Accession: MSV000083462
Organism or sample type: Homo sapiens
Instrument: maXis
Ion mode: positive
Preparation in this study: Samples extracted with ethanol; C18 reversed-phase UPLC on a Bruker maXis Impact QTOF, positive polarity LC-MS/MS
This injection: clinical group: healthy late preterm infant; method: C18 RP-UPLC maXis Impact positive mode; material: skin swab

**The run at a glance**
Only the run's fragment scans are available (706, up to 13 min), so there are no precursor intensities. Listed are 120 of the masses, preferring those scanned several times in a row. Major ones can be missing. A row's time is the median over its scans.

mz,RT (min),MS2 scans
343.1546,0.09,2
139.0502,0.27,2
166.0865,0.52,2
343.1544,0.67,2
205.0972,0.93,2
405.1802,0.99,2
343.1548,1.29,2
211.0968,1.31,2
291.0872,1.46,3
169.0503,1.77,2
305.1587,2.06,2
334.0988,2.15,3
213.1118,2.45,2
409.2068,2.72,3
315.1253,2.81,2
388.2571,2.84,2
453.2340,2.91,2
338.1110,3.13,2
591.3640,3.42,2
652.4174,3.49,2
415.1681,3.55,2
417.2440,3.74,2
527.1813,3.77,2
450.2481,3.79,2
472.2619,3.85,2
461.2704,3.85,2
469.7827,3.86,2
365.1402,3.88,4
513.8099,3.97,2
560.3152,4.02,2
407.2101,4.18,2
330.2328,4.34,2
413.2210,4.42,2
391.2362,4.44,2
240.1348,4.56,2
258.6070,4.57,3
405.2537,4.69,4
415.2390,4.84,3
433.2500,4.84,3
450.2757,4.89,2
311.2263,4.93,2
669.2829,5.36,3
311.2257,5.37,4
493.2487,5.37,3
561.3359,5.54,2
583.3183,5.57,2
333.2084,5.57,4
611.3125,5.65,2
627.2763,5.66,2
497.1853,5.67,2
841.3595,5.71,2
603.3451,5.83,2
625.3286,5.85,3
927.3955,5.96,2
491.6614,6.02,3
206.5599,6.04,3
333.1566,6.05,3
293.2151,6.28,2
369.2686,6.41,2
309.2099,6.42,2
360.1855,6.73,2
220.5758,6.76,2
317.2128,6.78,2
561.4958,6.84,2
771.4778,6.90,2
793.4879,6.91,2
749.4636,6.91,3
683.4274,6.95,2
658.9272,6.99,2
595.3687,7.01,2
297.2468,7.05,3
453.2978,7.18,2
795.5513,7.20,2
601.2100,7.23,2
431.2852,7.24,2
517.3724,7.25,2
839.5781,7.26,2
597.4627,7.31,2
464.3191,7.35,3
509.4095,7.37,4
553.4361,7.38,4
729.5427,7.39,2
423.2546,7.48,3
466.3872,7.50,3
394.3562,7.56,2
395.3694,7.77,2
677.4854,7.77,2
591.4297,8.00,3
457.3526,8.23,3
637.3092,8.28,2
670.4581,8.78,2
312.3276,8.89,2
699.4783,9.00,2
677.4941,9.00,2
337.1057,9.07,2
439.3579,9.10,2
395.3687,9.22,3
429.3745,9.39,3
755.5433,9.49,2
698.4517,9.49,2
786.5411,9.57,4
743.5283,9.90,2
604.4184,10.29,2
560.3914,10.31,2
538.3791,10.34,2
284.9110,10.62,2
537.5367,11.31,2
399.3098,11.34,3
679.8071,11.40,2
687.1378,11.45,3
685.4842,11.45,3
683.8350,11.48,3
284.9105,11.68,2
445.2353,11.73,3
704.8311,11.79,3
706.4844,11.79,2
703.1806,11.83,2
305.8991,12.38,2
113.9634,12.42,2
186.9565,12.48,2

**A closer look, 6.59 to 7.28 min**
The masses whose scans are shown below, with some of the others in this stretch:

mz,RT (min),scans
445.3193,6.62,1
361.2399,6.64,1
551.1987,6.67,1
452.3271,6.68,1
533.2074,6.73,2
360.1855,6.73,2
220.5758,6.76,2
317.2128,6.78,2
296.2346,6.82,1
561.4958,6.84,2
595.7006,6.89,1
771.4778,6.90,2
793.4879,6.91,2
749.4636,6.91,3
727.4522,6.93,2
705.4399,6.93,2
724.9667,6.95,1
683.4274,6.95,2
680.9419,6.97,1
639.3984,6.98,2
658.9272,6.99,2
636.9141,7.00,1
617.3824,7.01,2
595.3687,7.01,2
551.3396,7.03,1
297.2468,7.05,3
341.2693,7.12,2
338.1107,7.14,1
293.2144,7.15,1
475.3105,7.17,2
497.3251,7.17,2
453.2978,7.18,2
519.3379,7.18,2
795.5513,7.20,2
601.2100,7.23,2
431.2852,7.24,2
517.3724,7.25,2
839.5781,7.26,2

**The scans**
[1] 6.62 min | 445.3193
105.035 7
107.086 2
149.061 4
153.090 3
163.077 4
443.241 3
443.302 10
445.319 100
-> Ion formula probably C22H46NaO7+. This ion alone may not settle the call.
Peaks:
105.035 C7H5O+
107.086 C8H11+
149.061 C9H9O2+
163.077 C10H11O2+
445.319 precursor

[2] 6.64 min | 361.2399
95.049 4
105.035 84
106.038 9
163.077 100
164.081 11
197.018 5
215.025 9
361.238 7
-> Ion formula probably C20H34NaO4+. This scan alone may not settle the call.
Peaks:
105.035 C7H5O+
163.077 C10H11O2+
361.238 precursor

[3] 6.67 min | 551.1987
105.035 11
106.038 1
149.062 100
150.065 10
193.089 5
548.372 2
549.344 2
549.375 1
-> Ion formula probably C30H31O10+. This scan alone may not settle the call.
Peaks:
105.035 C7H5O+
149.062 C9H9O2+
Structure candidates for C30H30O10 [M+H]+, most likely first:
O=C(OCCOCCOC(=O)c1ccccc1C(=O)OCCOCCOC(=O)c1ccccc1)c1ccccc1 (in silico): 0.12
not listed: 0.88

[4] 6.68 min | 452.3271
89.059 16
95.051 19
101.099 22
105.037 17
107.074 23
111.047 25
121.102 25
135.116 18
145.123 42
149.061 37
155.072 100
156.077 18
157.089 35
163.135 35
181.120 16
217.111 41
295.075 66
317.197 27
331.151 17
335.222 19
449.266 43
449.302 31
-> Composition C22H46NO8+; not identified further. This scan alone may not settle the call.
Peaks:
89.059 C4H9O2+
95.051 C6H7O+
121.102 C9H13+
135.116 C10H15+
145.123 C8H17O2+
149.061 C9H9O2+
335.222 C20H31O4+

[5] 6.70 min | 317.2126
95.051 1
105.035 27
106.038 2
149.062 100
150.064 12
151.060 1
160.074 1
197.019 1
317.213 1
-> Composition C18H30NaO3+; not identified further. This ion alone may not settle the call. Much of the strong signal is not assigned to this ion.

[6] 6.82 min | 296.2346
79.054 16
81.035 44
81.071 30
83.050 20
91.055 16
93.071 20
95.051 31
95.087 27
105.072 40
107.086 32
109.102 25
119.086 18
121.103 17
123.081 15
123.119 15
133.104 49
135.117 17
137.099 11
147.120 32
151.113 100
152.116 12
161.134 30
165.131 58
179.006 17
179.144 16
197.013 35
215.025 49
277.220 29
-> Small ions: 121.103 C9H13+, 109.102 C8H13+, 107.086 C8H11+, 95.087 C7H11+, 93.071 C7H9+, 81.071 C6H9+.

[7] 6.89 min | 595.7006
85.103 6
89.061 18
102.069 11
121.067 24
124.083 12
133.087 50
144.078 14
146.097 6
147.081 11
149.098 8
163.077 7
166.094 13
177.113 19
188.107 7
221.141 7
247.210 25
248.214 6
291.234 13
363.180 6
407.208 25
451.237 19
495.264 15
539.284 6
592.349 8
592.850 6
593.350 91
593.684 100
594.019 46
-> Small ions: 89.061 C4H9O2+, 85.103 C6H13+. Commonly read as 89.061 (polyethylene glycol unit), though other structures fit.

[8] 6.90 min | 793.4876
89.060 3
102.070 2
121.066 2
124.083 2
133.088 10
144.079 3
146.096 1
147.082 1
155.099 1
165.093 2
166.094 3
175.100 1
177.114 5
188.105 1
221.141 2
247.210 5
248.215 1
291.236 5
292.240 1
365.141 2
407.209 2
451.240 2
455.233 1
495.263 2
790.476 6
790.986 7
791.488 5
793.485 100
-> Small ions: 89.060 C4H9O2+. Commonly read as 89.060 (polyethylene glycol unit), though other structures fit.

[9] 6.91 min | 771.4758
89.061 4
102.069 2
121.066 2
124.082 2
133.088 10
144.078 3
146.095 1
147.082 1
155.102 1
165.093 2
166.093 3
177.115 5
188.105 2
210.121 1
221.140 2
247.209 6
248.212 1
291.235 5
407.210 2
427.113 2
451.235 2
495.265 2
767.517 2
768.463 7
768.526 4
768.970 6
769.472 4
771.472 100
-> Small ions: 89.061 C4H9O2+. Commonly read as 89.061 (polyethylene glycol unit), though other structures fit.

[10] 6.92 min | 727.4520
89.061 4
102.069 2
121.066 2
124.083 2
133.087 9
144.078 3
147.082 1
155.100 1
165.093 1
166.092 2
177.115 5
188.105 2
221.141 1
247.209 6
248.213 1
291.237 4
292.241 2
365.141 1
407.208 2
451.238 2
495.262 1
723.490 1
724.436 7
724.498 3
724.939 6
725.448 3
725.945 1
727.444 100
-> Small ions: 89.061 C4H9O2+. Commonly read as 89.061 (polyethylene glycol unit), though other structures fit.

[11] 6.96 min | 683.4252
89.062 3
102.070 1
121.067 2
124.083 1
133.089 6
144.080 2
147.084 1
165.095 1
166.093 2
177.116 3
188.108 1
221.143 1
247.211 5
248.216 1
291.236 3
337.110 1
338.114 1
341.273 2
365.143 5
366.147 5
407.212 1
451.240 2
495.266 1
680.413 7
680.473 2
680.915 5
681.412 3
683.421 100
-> Small ions: 89.062 C4H9O2+. Commonly read as 89.062 (polyethylene glycol unit), though other structures fit.

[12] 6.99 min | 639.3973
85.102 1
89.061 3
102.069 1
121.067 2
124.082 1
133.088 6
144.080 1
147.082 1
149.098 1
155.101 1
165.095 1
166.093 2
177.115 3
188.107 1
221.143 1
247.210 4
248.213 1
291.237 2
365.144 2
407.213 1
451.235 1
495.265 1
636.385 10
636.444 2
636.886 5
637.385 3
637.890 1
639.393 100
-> Small ions: 89.061 C4H9O2+, 85.102 C6H13+. Commonly read as 89.061 (polyethylene glycol unit), though other structures fit.

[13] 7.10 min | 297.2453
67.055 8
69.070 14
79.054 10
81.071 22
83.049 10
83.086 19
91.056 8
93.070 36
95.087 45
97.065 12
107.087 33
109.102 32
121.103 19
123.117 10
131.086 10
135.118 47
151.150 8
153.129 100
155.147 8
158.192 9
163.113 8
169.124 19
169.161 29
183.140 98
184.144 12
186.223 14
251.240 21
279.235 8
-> Composition C18H33O3+; not identified further. This scan alone may not settle the call.
Peaks:
67.055 C5H7+
69.070 C5H9+
79.054 C6H7+
81.071 C6H9+
83.049 C5H7O+
83.086 C6H11+
91.056 C7H7+
93.070 C7H9+
95.087 C7H11+
97.065 C6H9O+
107.087 C8H11+
109.102 C8H13+
121.103 C9H13+
123.117 C9H15+
131.086 C10H11+
135.118 C10H15+
153.129 C10H17O+
163.113 C11H15O+
169.124 C10H17O2+
183.140 C11H19O2+
251.240 C17H31O+
279.235 C18H31O2+

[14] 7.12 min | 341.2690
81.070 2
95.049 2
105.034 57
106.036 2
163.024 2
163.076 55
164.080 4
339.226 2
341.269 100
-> Tentative formulas, best first: C20H37O4+, score 0.59. Top candidate: [M+H]+ of C20H36O4. Under C20H37O4+: fragment formulas: 163.076 C10H11O2+, 105.034 C7H5O+.

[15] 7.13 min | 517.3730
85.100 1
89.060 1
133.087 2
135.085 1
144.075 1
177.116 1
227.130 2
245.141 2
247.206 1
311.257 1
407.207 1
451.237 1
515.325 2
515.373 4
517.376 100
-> Ion formula probably C26H54NaO8+. This scan alone may not settle the call.

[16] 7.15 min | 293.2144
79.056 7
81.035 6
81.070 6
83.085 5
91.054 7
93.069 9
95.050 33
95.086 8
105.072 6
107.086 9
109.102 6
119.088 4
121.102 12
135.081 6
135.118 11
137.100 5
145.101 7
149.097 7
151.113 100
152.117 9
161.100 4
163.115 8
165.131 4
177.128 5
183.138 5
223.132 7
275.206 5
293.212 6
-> Ion formula probably C18H29O3+. This scan alone may not settle the call.
Peaks:
79.056 C6H7+
81.035 C5H5O+
81.070 C6H9+
83.085 C6H11+
91.054 C7H7+
93.069 C7H9+
95.050 C6H7O+
95.086 C7H11+
105.072 C8H9+
107.086 C8H11+
109.102 C8H13+
121.102 C9H13+
135.081 C9H11O+
135.118 C10H15+
145.101 C11H13+
149.097 C10H13O+
151.113 C10H15O+
177.128 C12H17O+
183.138 C11H19O2+
223.132 C13H19O3+
293.212 precursor

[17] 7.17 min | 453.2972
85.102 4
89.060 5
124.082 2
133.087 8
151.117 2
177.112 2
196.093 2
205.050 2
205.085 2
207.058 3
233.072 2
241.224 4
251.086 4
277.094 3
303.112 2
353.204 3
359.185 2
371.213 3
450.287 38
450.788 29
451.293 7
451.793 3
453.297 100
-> Ion formula probably C27H42NaO4+. This ion alone may not settle the call.

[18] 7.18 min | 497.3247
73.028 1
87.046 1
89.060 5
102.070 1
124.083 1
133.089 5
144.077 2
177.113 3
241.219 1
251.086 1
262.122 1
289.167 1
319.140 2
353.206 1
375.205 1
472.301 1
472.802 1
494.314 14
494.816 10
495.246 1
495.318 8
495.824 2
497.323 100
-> Small ions: 89.060 C4H9O2+, 87.046 C4H7O2+, 73.028 C3H5O2+. Commonly read as 89.060 (polyethylene glycol unit), though other structures fit.

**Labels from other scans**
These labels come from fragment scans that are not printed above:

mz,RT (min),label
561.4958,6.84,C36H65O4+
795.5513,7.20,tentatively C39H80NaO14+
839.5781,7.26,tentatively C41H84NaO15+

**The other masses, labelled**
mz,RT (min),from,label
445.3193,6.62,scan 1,tentatively C22H46NaO7+
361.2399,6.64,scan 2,tentatively C20H34NaO4+
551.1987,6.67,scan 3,tentatively C30H31O10+
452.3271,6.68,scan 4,probably C22H46NO8+
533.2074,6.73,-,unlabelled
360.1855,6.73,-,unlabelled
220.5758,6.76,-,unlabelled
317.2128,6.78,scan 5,probably C18H30NaO3+ (the spectrum may be mixed)
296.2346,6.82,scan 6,unlabelled
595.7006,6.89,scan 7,unlabelled
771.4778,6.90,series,"probably an ethoxylated polymer, one of a series 44.026 Da apart in neutral mass"
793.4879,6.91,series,"probably an ethoxylated polymer, one of a series 44.026 Da apart in neutral mass"
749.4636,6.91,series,"probably an ethoxylated polymer, one of a series 44.026 Da apart in neutral mass"
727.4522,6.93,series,"probably an ethoxylated polymer, one of a series 44.026 Da apart in neutral mass"
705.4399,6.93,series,"probably an ethoxylated polymer, one of a series 44.026 Da apart in neutral mass"
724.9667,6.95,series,"probably an ethoxylated polymer, one of a series 44.026 Da apart in neutral mass"
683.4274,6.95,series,"probably an ethoxylated polymer, one of a series 44.026 Da apart in neutral mass"
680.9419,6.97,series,"probably an ethoxylated polymer, one of a series 44.026 Da apart in neutral mass"
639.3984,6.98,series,"probably an ethoxylated polymer, one of a series 44.026 Da apart in neutral mass"
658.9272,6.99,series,"probably an ethoxylated polymer, one of a series 44.026 Da apart in neutral mass"
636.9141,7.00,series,"probably an ethoxylated polymer, one of a series 44.026 Da apart in neutral mass"
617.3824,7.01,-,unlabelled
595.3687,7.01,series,"probably an ethoxylated polymer, one of a series 44.026 Da apart in neutral mass"
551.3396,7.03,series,"probably an ethoxylated polymer, one of a series 44.026 Da apart in neutral mass"
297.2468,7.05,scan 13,probably C18H33O3+
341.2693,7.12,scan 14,unlabelled
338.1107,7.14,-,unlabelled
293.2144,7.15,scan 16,tentatively C18H29O3+
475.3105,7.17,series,"probably an ethoxylated polymer, one of a series 44.026 Da apart in neutral mass"
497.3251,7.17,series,"probably an ethoxylated polymer, one of a series 44.026 Da apart in neutral mass"
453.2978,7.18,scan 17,"tentatively C27H42NaO4+, in a PEG-type series, so probably a contaminant"
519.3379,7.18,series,"probably an ethoxylated polymer, one of a series 44.026 Da apart in neutral mass"
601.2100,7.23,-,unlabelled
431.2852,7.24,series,"probably an ethoxylated polymer, one of a series 44.026 Da apart in neutral mass"
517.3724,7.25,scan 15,tentatively C26H54NaO8+